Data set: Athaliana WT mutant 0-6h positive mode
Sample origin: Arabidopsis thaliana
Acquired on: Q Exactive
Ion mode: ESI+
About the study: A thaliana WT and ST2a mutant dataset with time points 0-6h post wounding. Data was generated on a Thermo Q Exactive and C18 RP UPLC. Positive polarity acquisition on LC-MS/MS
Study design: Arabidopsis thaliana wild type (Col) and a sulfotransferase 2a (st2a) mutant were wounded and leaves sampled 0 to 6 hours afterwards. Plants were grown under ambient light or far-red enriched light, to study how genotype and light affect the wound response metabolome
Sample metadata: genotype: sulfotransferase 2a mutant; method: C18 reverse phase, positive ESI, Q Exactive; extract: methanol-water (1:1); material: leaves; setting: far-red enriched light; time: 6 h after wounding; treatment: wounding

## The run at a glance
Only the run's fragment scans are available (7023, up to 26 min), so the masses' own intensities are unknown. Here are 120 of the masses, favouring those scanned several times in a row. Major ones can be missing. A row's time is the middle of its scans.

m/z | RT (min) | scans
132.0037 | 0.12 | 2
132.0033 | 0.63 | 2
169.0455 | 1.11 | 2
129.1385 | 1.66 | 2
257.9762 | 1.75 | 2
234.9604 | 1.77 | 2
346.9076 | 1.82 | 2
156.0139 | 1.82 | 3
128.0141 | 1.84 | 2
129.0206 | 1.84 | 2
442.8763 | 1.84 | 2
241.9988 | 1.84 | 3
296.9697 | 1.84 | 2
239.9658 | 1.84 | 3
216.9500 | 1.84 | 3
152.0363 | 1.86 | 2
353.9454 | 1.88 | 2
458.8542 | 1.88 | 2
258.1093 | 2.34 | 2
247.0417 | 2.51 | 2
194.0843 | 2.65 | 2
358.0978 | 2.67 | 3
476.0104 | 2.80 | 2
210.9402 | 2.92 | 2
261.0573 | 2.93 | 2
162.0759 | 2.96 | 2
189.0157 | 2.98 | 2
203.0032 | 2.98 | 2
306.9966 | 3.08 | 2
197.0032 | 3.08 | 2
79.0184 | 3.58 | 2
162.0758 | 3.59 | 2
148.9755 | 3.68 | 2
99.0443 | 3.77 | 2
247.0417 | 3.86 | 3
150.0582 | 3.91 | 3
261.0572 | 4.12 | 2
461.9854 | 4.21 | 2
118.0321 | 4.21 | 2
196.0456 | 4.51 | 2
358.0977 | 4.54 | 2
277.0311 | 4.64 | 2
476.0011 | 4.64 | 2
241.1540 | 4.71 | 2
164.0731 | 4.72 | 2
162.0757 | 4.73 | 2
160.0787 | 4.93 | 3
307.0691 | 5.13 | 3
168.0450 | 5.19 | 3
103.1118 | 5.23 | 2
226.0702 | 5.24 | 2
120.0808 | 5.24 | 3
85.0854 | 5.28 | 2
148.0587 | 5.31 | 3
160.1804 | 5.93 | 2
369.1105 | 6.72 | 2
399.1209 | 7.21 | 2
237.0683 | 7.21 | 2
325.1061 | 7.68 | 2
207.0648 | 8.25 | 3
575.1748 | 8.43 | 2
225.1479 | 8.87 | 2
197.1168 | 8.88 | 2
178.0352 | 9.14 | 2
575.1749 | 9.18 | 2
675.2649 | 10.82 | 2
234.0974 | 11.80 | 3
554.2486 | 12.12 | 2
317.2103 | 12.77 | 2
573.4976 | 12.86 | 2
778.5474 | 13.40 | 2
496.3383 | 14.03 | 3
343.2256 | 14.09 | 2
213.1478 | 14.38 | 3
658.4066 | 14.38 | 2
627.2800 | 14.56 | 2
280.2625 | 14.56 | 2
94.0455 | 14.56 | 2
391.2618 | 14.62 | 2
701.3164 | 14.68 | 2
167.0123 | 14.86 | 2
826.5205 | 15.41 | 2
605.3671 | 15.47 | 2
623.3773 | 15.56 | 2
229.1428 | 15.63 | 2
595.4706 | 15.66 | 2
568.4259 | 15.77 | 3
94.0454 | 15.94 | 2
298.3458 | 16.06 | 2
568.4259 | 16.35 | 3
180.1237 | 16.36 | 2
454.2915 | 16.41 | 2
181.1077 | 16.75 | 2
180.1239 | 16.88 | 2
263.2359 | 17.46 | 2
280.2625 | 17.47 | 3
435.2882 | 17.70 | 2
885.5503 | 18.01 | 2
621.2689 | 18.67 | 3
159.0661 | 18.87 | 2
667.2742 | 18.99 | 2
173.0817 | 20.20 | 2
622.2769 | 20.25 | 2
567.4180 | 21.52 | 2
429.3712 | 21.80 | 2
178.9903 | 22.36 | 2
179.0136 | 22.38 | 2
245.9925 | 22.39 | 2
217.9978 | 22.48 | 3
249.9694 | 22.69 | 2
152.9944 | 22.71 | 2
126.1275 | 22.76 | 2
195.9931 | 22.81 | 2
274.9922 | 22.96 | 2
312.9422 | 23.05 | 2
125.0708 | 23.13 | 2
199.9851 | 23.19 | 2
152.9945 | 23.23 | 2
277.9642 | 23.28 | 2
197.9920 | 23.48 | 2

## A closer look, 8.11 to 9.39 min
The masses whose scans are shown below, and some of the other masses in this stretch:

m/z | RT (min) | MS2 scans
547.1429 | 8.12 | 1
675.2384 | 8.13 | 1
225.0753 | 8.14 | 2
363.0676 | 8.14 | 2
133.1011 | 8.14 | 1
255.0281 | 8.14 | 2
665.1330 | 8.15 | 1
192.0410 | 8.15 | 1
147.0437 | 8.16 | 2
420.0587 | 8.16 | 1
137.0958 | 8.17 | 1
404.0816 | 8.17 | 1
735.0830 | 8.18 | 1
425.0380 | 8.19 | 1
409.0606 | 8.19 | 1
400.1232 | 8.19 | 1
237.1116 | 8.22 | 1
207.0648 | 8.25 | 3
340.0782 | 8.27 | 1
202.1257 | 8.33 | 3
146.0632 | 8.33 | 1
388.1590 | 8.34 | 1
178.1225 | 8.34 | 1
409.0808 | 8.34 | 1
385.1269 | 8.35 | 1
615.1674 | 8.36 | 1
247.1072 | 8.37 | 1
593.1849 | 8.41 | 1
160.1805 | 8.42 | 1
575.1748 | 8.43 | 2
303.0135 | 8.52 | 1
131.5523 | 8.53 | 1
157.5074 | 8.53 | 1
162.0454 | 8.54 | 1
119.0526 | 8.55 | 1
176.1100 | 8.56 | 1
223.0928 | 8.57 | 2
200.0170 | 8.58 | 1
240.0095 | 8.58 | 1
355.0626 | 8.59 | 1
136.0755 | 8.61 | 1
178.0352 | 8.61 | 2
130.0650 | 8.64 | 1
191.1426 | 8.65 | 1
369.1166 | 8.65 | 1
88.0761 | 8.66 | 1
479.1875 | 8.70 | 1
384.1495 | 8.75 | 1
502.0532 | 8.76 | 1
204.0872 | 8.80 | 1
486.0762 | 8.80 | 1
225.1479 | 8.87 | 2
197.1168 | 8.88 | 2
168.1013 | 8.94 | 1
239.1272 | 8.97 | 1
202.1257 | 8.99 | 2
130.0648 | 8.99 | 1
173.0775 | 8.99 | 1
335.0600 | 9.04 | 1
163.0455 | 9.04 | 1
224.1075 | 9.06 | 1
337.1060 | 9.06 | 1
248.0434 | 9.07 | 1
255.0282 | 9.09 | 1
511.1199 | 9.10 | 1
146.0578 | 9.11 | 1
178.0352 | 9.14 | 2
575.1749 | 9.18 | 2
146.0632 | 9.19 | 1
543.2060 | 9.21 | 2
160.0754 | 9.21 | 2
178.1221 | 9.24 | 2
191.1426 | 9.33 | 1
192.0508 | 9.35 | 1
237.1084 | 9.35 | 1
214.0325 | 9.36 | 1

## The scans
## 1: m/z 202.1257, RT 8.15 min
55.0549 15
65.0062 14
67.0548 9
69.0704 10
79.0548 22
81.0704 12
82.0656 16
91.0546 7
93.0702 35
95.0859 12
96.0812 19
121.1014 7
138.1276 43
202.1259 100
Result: C10H19NOS, [M+H]+: 9-methanesulfinylnonanenitrile or an isomer (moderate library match). CS(=O)CCCCCCCCC#N. (Sulfoxides).
Fragment ions:
  m/z 79.0548 C6H7+
  m/z 81.0704 C6H9+
  m/z 82.0656 C5H8N+
  m/z 93.0702 C7H9+
  m/z 95.0859 C7H11+
  m/z 96.0812 C6H10N+
  m/z 121.1014 C9H13+
  m/z 138.1276 C9H16N+ (CH4OS lost)
  m/z 202.1259 precursor

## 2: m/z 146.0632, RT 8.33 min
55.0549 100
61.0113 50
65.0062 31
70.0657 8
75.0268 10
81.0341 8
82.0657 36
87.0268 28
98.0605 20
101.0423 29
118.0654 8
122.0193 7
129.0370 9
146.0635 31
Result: The ion is C6H12NOS+.
Fragment ions:
  m/z 55.0549 C4H7+ (C2H5NOS lost)
  m/z 61.0113 C2H5S+ (C4H7NO lost)
  m/z 65.0062 CH5OS+ (C5H7N lost)
  m/z 70.0657 C4H8N+ (C2H4OS lost)
  m/z 75.0268 C3H7S+ (C3H5NO lost)
  m/z 81.0341 C5H5O+
  m/z 82.0657 C5H8N+ (CH4OS lost)
  m/z 87.0268 C4H7S+ (C2H5NO lost)
  m/z 98.0605 C5H8NO+ (CH4S lost)
  m/z 101.0423 C5H9S+ (CH3NO lost)
  m/z 129.0370 C6H9OS+ (NH3 lost)
  m/z 146.0635 precursor

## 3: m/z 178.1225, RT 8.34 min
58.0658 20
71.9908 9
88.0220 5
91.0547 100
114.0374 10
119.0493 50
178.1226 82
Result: The ion is C11H16NO+.
Possible structures for C11H16NO [M]+ (probability):
  trimethyl-(2-oxo-1-phenylethyl)azanium, C[N+](C)(C)C(C=O)c1ccccc1: 0.09
  (4-formylphenyl)methyl-trimethylazanium, C[N+](C)(C)Cc1ccc(C=O)cc1: 0.09
  trimethyl(phenacyl)azanium, C[N+](C)(C)CC(=O)c1ccccc1: 0.07
  not listed: 0.75
Fragment ions:
  m/z 58.0658 C3H8N+
  m/z 91.0547 C7H7+ (C4H9NO lost)
  m/z 119.0493 C8H7O+ (C3H9N lost)
  m/z 178.1226 precursor

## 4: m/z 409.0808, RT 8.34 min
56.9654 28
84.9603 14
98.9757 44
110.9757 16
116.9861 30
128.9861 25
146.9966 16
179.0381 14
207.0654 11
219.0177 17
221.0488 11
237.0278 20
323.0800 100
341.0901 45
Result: Reads as calcium adduct ion (CaC17H21O9+).

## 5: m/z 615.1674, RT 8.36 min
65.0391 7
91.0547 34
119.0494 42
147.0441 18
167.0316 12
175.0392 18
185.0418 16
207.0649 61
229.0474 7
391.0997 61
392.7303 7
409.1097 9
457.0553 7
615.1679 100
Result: [M+Na]+ of C28H32O14; a weak lead is COc1cc(C=CC(=O)OC2OC(CO)C(O)C(OC(=O)C=Cc3cc(OC)c(O)c(OC)c3)C2O)cc(OC)c1O or something close to it. Class: Cinnamic acids and derivatives.
Fragment ions:
  m/z 65.0391 C5H5+
  m/z 91.0547 C7H7+
  m/z 119.0494 C8H7O+
  m/z 147.0441 C9H7O2+
  m/z 167.0316 C6H8NaO4+
  m/z 175.0392 C10H7O3+
  m/z 185.0418 C6H10NaO5+
  m/z 207.0649 C11H11O4+
  m/z 229.0474 C11H10NaO4+
  m/z 391.0997 C17H20NaO9+
  m/z 615.1679 precursor

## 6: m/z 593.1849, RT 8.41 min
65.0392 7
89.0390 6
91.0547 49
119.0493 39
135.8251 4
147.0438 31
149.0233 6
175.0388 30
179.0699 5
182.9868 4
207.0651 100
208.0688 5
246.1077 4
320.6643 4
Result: Elutes with scan 5, and together they fit one molecule, C28H32O14, as [M+Na]+ there and [M+H]+ here. From this scan alone: Likely Disinapoyl Hexoside, COc1cc(C=CC(=O)OC2OC(CO)C(O)C(O)C2OC(=O)C=Cc2cc(OC)c(O)c(OC)c2)cc(OC)c1O or a close isomer (C28H32O14, [M+H]+). Class: Cinnamic acids and derivatives.
Possible structures for C28H32O14 [M+H]+ (probability):
  Disinapoyl Hexoside, COc1cc(C=CC(=O)OC2OC(CO)C(O)C(O)C2OC(=O)C=Cc2cc(OC)c(O)c(OC)c2)cc(OC)c1O: 0.29
  COc1cc(C=CC(=O)OC2OC(CO)C(O)C(OC(=O)C=Cc3cc(OC)c(O)c(OC)c3)C2O)cc(OC)c1O: 0.09
  COc1cc(C=CC(=O)OCC2OC(OC(=O)C=Cc3cc(OC)c(O)c(OC)c3)C(O)C(O)C2O)cc(OC)c1O: 0.07
  COc1cc(C=CC(=O)C(O)(C(=O)C=Cc2cc(OC)c(O)c(OC)c2)C(O)C(O)C(O)C(O)C=O)cc(OC)c1O: 0.03
  not listed: 0.52
Fragment ions:
  m/z 65.0392 C5H5+
  m/z 89.0390 C7H5+
  m/z 91.0547 C7H7+
  m/z 119.0493 C8H7O+
  m/z 147.0438 C9H7O2+
  m/z 149.0233 C8H5O3+
  m/z 175.0388 C10H7O3+
  m/z 179.0699 C10H11O3+
  m/z 207.0651 C11H11O4+

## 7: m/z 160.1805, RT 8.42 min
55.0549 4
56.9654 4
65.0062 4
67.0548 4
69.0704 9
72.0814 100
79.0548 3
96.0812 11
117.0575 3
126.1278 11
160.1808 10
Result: The ion is C8H22N3+. Class: Organonitrogen compounds.
Fragment ions:
  m/z 55.0549 C4H7+
  m/z 67.0548 C5H7+
  m/z 69.0704 C5H9+
  m/z 72.0814 C4H10N+ (C4H12N2 lost)
  m/z 160.1808 precursor

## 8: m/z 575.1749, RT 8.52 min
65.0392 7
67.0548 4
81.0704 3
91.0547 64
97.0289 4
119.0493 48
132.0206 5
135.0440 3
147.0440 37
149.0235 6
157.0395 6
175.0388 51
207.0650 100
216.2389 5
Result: Elutes with scan 6, and together they fit one molecule, C28H32O14, as [M+H]+ there and [M+H-H2O]+ here. So this ion is probably C28H31O13+.
Fragment ions:
  m/z 65.0392 C5H5+
  m/z 67.0548 C5H7+
  m/z 91.0547 C7H7+
  m/z 119.0493 C8H7O+
  m/z 147.0440 C9H7O2+
  m/z 149.0235 C8H5O3+
  m/z 175.0388 C10H7O3+
  m/z 207.0650 C11H11O4+

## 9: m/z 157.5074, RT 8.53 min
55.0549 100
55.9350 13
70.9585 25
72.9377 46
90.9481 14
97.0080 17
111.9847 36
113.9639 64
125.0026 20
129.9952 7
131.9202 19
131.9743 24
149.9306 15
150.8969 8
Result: Not annotated.

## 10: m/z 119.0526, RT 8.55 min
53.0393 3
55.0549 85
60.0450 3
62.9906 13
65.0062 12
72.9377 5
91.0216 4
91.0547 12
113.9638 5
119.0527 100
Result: Best ion formula, uncertain: C5H11OS+. May be an in-source fragment.
Fragment ions:
  m/z 55.0549 C4H7+ (CH4OS lost)
  m/z 62.9906 CH3OS+ (C4H8 lost)
  m/z 65.0062 CH5OS+ (C4H6 lost)
  m/z 91.0216 C3H7OS+ (C2H4 lost)
  m/z 119.0527 precursor

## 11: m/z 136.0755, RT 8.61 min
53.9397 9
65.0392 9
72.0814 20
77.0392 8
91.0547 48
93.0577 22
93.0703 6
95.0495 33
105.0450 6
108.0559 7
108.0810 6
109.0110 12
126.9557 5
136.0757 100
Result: The ion is C8H10NO+.
Fragment ions:
  m/z 65.0392 C5H5+ (C3H5NO lost)
  m/z 77.0392 C6H5+ (C2H5NO lost)
  m/z 91.0547 C7H7+ (CH3NO lost)
  m/z 93.0577 C6H7N+•
  m/z 93.0703 C7H9+ (HNCO lost)
  m/z 95.0495 C6H7O+ (C2H3N lost)
  m/z 108.0810 C7H10N+ (CO lost)
  m/z 136.0757 precursor

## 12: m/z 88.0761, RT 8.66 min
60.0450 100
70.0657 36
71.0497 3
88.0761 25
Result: C4H10NO+; most likely C4H9NO as [M+H]+. No structure assigned.
Possible structures for C4H9NO [M+H]+ (probability):
  N-ethylacetamide, CCNC(C)=O: 0.40
  3-methylazetidin-2-ol, CC1CNC1O: 0.06
  1-methylazetidin-2-ol, CN1CCC1O: 0.06
  2-methylazetidin-2-ol, CC1(O)CCN1: 0.04
  not listed: 0.44
Fragment ions:
  m/z 60.0450 C2H6NO+ (C2H4 lost)
  m/z 70.0657 C4H8N+ (H2O lost)
  m/z 88.0761 precursor

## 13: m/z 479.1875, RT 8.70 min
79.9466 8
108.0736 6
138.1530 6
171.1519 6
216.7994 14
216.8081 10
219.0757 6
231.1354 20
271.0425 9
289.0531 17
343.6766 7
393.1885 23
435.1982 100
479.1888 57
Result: C22H32NaO10+; most likely C22H32O10 as [M+Na]+. No structure assigned. Another ion of the same compound would help confirm this.
Fragment ions:
  m/z 231.1354 C13H20NaO2+
  m/z 271.0425 C9H12NaO8+
  m/z 289.0531 C9H14NaO9+
  m/z 393.1885 C19H30NaO7+ (C3H2O3 lost)
  m/z 435.1982 C21H32NaO8+ (CO2 lost)
  m/z 479.1888 precursor

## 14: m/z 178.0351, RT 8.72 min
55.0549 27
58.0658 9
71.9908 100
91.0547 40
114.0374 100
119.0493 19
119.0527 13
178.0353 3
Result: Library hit: sulforaphane; C6H11NOS2; [M+H]+; CS(=O)CCCCN=C=S.
Fragment ions:
  m/z 55.0549 C4H7+
  m/z 71.9908 C2H2NS+
  m/z 114.0374 C5H8NS+ (CH4OS lost)
  m/z 119.0527 C5H11OS+ (CHNS lost)
  m/z 178.0353 precursor

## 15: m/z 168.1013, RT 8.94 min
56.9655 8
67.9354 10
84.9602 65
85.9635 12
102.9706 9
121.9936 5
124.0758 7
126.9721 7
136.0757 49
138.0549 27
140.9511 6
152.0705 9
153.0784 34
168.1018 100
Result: The ion is C9H14NO2+.
Fragment ions:
  m/z 124.0758 C7H10NO+ (C2H4O lost)
  m/z 136.0757 C8H10NO+ (CH4O lost)
  m/z 138.0549 C7H8NO2+ (C2H6 lost)
  m/z 152.0705 C8H10NO2+ (CH4 lost)
  m/z 153.0784 C8H11NO2+•
  m/z 168.1018 precursor

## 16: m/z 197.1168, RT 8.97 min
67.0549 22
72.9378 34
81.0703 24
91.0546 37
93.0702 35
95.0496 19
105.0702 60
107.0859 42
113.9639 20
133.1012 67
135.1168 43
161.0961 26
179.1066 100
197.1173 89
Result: C11H16O3, [M+H]+: Loliolide or an isomer (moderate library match). CC1(C)CC(O)CC2(C)OC(=O)C=C12. Compound class: Organoheterocyclic compounds > Benzofurans.
Fragment ions:
  m/z 81.0703 C6H9+
  m/z 91.0546 C7H7+
  m/z 93.0702 C7H9+
  m/z 95.0496 C6H7O+
  m/z 105.0702 C8H9+ (C3H8O3 lost)
  m/z 107.0859 C8H11+ (C3H6O3 lost)
  m/z 133.1012 C10H13+ (CH2O2 + H2O lost)
  m/z 135.1168 C10H15+ (CH2O3 lost)
  m/z 161.0961 C11H13O+ (2 H2O lost)
  m/z 179.1066 C11H15O2+ (H2O lost)
  m/z 197.1173 precursor

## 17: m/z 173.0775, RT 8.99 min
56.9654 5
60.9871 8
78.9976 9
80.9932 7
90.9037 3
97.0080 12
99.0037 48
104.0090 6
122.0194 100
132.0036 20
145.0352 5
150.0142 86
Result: Best ion formula, uncertain: C6H14NaO4+. This spectrum alone may not be enough to confirm it. Much of the strong signal is not assigned to this ion.

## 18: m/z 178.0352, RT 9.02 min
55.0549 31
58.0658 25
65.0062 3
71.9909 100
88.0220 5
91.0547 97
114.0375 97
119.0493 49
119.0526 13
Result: C6H11NOS2, seen as [M+H]+; assigned to sulforaphane, C[S+]([O-])CCCCN=C=S. Class: Sulfoxides.
Possible structures for C6H11NOS2 [M+H]+ (probability):
  sulforaphane, C[S+]([O-])CCCCN=C=S: 0.94
  not listed: 0.06
Fragment ions:
  m/z 55.0549 C4H7+
  m/z 58.0658 C3H8N+
  m/z 71.9909 C2H2NS+
  m/z 88.0220 C3H6NS+ (C3H6OS lost)
  m/z 114.0375 C5H8NS+ (CH4OS lost)
  m/z 119.0526 C5H11OS+ (CHNS lost)

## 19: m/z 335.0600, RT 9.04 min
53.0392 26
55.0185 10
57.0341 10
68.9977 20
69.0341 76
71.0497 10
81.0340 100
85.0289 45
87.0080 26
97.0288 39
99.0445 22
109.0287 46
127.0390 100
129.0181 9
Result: Best ion formula, uncertain: C12H15O11+.
Fragment ions:
  m/z 53.0392 C4H5+
  m/z 55.0185 C3H3O+
  m/z 57.0341 C3H5O+
  m/z 68.9977 C3HO2+
  m/z 69.0341 C4H5O+
  m/z 71.0497 C4H7O+
  m/z 81.0340 C5H5O+
  m/z 85.0289 C4H5O2+
  m/z 87.0080 C3H3O3+
  m/z 97.0288 C5H5O2+
  m/z 99.0445 C5H7O2+
  m/z 109.0287 C6H5O2+
  m/z 127.0390 C6H7O3+
  m/z 129.0181 C5H5O4+

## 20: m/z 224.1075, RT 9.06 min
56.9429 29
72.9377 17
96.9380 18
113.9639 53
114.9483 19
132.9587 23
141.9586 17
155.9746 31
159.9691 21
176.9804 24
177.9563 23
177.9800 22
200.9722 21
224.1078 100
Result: The ion is C10H19NNaOS+. Another ion of the same compound would help confirm this. Much of the strong signal is not assigned to this ion.

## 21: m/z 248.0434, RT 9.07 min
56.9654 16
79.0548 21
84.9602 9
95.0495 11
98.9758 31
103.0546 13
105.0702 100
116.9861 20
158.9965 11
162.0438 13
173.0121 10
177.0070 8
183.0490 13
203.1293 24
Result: Mass differences fit C3H2O3 to 162.0438. Fragments with one fitting formula: 95.0495 C6H7O+.

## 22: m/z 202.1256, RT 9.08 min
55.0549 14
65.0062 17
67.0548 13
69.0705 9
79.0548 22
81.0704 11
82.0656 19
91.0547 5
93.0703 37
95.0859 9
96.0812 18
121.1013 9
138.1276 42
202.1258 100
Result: [M+H]+ of C10H19NOS. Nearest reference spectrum 9-methanesulfinylnonanenitrile, CS(=O)CCCCCCCCC#N; the fit is partial, so an isomer is as likely. Belongs to Organosulfur compounds > Sulfoxides.
Fragment ions:
  m/z 79.0548 C6H7+
  m/z 81.0704 C6H9+
  m/z 82.0656 C5H8N+
  m/z 93.0703 C7H9+
  m/z 95.0859 C7H11+
  m/z 96.0812 C6H10N+
  m/z 121.1013 C9H13+
  m/z 138.1276 C9H16N+ (CH4OS lost)
  m/z 202.1258 precursor

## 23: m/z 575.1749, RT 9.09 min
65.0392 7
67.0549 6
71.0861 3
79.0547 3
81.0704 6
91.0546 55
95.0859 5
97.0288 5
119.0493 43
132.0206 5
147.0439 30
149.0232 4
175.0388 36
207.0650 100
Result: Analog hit: 5-O-caffeoyl-4-O-sinapoylquinic acid | COc1cc(C=CC(=O)OC2C(O)CC(O)(C(=O)O)CC2OC(=O)C=Cc2ccc(O)c(O)c2)cc(OC)c1O | [M+H]+ | delta +14.0157 | +CH2. So [M+H]+ of C28H30O13. Suggests one more CH2 (methylated form or homolog). The formula is firmer than the structure.
Fragment ions:
  m/z 65.0392 C5H5+
  m/z 79.0547 C6H7+
  m/z 91.0546 C7H7+
  m/z 119.0493 C8H7O+
  m/z 147.0439 C9H7O2+
  m/z 149.0232 C8H5O3+
  m/z 175.0388 C10H7O3+
  m/z 207.0650 C11H11O4+

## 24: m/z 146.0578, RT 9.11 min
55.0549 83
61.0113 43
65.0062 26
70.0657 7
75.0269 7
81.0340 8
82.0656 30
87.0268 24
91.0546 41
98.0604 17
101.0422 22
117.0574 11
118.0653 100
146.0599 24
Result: Fragments with one fitting formula: 98.0604 C5H8NO+, 91.0546 C7H7+, 82.0656 C5H8N+, 81.0340 C5H5O+, 70.0657 C4H8N+, 55.0549 C4H7+. Possible markers: 91.0546 (benzyl or tropylium).

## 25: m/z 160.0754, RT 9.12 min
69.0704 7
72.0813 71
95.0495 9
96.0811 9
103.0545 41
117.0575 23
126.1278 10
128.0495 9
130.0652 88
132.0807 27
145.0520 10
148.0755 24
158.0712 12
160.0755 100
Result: The ion is C10H10NO+. Class: Indoles and derivatives.
Fragment ions:
  m/z 95.0495 C6H7O+ (C4H3N lost)
  m/z 103.0545 C8H7+ (C2H3NO lost)
  m/z 117.0575 C8H7N+•
  m/z 128.0495 C9H6N+ (CH4O lost)
  m/z 130.0652 C9H8N+ (CH2O lost)
  m/z 132.0807 C9H10N+ (CO lost)
  m/z 145.0520 C9H7NO+•

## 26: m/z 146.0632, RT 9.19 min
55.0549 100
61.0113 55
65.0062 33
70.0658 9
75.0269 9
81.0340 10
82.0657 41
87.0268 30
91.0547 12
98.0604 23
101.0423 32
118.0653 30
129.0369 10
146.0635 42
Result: The ion is C6H12NOS+. Class: Sulfoxides.
Fragment ions:
  m/z 55.0549 C4H7+ (C2H5NOS lost)
  m/z 61.0113 C2H5S+ (C4H7NO lost)
  m/z 65.0062 CH5OS+ (C5H7N lost)
  m/z 70.0658 C4H8N+ (C2H4OS lost)
  m/z 75.0269 C3H7S+ (C3H5NO lost)
  m/z 81.0340 C5H5O+
  m/z 82.0657 C5H8N+ (CH4OS lost)
  m/z 87.0268 C4H7S+ (C2H5NO lost)
  m/z 98.0604 C5H8NO+ (CH4S lost)
  m/z 101.0423 C5H9S+ (CH3NO lost)
  m/z 129.0369 C6H9OS+ (NH3 lost)
  m/z 146.0635 precursor

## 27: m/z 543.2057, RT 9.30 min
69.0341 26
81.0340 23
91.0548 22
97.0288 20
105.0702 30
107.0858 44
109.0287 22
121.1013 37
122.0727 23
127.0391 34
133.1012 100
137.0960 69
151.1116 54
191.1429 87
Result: C25H35O13+; most likely C25H34O13 as [M+H]+. No structure assigned.
Possible structures for C25H34O13 [M+H]+ (probability):
  CC1=CC(=O)CC(C)(C)C1C=CC(C)OC1OC(COC(=O)CC(=O)O)C(O)C(OC(=O)CC(=O)O)C1O (in silico): 0.11
  not listed: 0.89
Fragment ions:
  m/z 69.0341 C4H5O+
  m/z 81.0340 C5H5O+
  m/z 91.0548 C7H7+
  m/z 97.0288 C5H5O2+
  m/z 105.0702 C8H9+
  m/z 107.0858 C8H11+
  m/z 109.0287 C6H5O2+
  m/z 121.1013 C9H13+
  m/z 122.0727 C8H10O+•
  m/z 127.0391 C6H7O3+
  m/z 133.1012 C10H13+
  m/z 137.0960 C9H13O+
  m/z 151.1116 C10H15O+
  m/z 191.1429 C13H19O+

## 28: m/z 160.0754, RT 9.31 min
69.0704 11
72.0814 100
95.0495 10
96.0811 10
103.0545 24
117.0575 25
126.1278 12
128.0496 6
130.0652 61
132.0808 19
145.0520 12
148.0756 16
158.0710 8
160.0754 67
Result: The ion is C10H10NO+. Class: Indoles and derivatives.
Fragment ions:
  m/z 95.0495 C6H7O+ (C4H3N lost)
  m/z 103.0545 C8H7+ (C2H3NO lost)
  m/z 117.0575 C8H7N+•
  m/z 128.0496 C9H6N+ (CH4O lost)
  m/z 130.0652 C9H8N+ (CH2O lost)
  m/z 132.0808 C9H10N+ (CO lost)
  m/z 145.0520 C9H7NO+•

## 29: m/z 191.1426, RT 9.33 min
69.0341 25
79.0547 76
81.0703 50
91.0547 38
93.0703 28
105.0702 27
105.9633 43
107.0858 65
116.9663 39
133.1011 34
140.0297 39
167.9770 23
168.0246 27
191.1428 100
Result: The ion is C13H19O+.
Fragment ions:
  m/z 69.0341 C4H5O+
  m/z 79.0547 C6H7+
  m/z 81.0703 C6H9+
  m/z 91.0547 C7H7+
  m/z 93.0703 C7H9+ (C6H10O lost)
  m/z 105.0702 C8H9+ (C5H10O lost)
  m/z 107.0858 C8H11+ (C5H8O lost)
  m/z 133.1011 C10H13+ (C3H6O lost)
  m/z 191.1428 precursor

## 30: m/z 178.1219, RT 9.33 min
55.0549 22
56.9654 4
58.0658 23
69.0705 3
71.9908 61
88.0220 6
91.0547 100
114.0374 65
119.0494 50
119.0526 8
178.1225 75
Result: The ion is C11H16NO+.
Possible structures for C11H16NO [M]+ (probability):
  trimethyl-(2-oxo-1-phenylethyl)azanium, C[N+](C)(C)C(C=O)c1ccccc1: 0.09
  (4-formylphenyl)methyl-trimethylazanium, C[N+](C)(C)Cc1ccc(C=O)cc1: 0.09
  trimethyl(phenacyl)azanium, C[N+](C)(C)CC(=O)c1ccccc1: 0.07
  not listed: 0.75
Fragment ions:
  m/z 55.0549 C4H7+
  m/z 58.0658 C3H8N+
  m/z 91.0547 C7H7+ (C4H9NO lost)
  m/z 119.0494 C8H7O+ (C3H9N lost)
  m/z 178.1225 precursor

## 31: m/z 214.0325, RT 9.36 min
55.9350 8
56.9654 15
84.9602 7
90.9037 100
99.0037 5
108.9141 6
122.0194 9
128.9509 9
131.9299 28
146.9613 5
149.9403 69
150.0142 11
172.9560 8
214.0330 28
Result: The ion is C7H13NNaOS2+. Another ion of the same compound would help confirm this. Much of the strong signal is not assigned to this ion.

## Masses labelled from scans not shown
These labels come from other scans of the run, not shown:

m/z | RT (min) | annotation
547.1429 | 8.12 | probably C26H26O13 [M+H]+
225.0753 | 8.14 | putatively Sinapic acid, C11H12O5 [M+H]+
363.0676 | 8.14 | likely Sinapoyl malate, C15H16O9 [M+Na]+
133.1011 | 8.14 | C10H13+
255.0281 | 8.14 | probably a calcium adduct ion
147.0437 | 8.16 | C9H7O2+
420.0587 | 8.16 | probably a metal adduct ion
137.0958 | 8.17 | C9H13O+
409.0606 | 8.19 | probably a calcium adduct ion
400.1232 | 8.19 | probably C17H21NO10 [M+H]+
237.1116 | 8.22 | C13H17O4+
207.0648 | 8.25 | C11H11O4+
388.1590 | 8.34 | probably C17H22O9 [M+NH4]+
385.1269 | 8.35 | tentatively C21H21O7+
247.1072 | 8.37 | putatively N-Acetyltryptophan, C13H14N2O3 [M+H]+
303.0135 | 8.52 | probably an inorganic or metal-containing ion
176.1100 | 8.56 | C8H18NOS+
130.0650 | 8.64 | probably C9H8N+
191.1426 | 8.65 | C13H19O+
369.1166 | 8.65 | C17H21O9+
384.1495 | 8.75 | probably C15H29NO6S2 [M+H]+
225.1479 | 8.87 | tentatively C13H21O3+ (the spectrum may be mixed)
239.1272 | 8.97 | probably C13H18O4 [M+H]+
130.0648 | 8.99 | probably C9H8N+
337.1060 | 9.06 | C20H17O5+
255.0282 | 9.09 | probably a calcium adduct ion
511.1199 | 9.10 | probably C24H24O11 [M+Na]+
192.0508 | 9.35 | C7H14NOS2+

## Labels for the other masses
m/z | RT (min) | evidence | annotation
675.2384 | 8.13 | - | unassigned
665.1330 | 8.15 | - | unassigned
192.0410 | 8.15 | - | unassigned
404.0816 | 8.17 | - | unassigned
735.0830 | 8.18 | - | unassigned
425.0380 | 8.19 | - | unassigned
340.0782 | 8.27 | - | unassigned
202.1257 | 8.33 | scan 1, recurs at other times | tentatively 9-methanesulfinylnonanenitrile or an isomer, C10H19NOS [M+H]+ (perhaps background, or a peak's tail)
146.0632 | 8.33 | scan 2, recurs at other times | C6H12NOS+ (perhaps background, or a peak's tail)
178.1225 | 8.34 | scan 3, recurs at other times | C11H16NO+ (perhaps background, or a peak's tail)
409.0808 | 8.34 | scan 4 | probably a calcium adduct ion
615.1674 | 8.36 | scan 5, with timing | tentatively COc1cc(C=CC(=O)OC2OC(CO)C(O)C(OC(=O)C=Cc3cc(OC)c(O)c(OC)c3)C2O)cc(OC)c1O or an isomer, C28H32O14 [M+Na]+, though it may just be [M+Na]+ of the molecule that gives 593.1849 (likely Disinapoyl Hexoside or an isomer)
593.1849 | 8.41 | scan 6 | likely Disinapoyl Hexoside or an isomer, C28H32O14 [M+H]+
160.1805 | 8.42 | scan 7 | C8H22N3+
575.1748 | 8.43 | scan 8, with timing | probably [M+H-H2O]+ of the molecule that gives 593.1849 (likely Disinapoyl Hexoside or an isomer)
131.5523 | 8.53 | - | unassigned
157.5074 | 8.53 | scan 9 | unassigned
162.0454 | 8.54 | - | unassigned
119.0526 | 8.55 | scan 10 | tentatively C5H11OS+
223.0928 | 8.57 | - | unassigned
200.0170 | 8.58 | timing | probably [M+Na]+ of the molecule that gives 178.0352 (putatively sulforaphane)
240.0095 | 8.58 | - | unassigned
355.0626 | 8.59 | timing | probably [2M+H]+ of the molecule that gives 178.0352 (putatively sulforaphane)
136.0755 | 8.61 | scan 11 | C8H10NO+
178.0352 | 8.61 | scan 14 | putatively sulforaphane, C6H11NOS2 [M+H]+
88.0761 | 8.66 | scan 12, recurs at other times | probably C4H9NO [M+H]+ (perhaps background, or a peak's tail)
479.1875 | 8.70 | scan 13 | probably C22H32O10 [M+Na]+
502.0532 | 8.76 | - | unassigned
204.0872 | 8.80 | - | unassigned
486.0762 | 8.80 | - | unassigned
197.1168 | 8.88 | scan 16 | tentatively Loliolide or an isomer, C11H16O3 [M+H]+
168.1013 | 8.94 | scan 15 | C9H14NO2+
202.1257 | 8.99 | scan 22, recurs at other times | tentatively 9-methanesulfinylnonanenitrile or an isomer, C10H19NOS [M+H]+ (perhaps background, or a peak's tail)
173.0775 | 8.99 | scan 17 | tentatively C6H14NaO4+ (the spectrum may be mixed)
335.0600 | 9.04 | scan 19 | tentatively C12H15O11+
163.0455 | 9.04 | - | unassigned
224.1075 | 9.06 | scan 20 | probably C10H19NNaOS+ (the spectrum may be mixed)
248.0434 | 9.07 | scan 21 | unassigned
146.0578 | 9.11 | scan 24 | unassigned
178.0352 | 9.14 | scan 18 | sulforaphane, C6H11NOS2 [M+H]+
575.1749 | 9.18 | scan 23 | probably C28H30O13 [M+H]+
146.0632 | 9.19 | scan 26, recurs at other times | C6H12NOS+ (perhaps background, or a peak's tail)
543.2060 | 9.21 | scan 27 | probably C25H34O13 [M+H]+
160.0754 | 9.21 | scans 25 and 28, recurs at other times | C10H10NO+ (perhaps background, or a peak's tail)
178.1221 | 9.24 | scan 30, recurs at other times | C11H16NO+ (perhaps background, or a peak's tail)
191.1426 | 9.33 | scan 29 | C13H19O+
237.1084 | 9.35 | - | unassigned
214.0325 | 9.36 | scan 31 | probably C7H13NNaOS2+ (the spectrum may be mixed)

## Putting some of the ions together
- At 8.41 min, 2 masses probably come from one molecule, likely Disinapoyl Hexoside or an isomer (C28H32O14): 593.1849 [M+H]+ and 575.1748 [M+H-H2O]+.
- At 8.61 min, 3 masses probably come from one molecule, putatively sulforaphane (C6H11NOS2): 178.0352 [M+H]+, 200.0170 [M+Na]+ and 355.0626 [2M+H]+.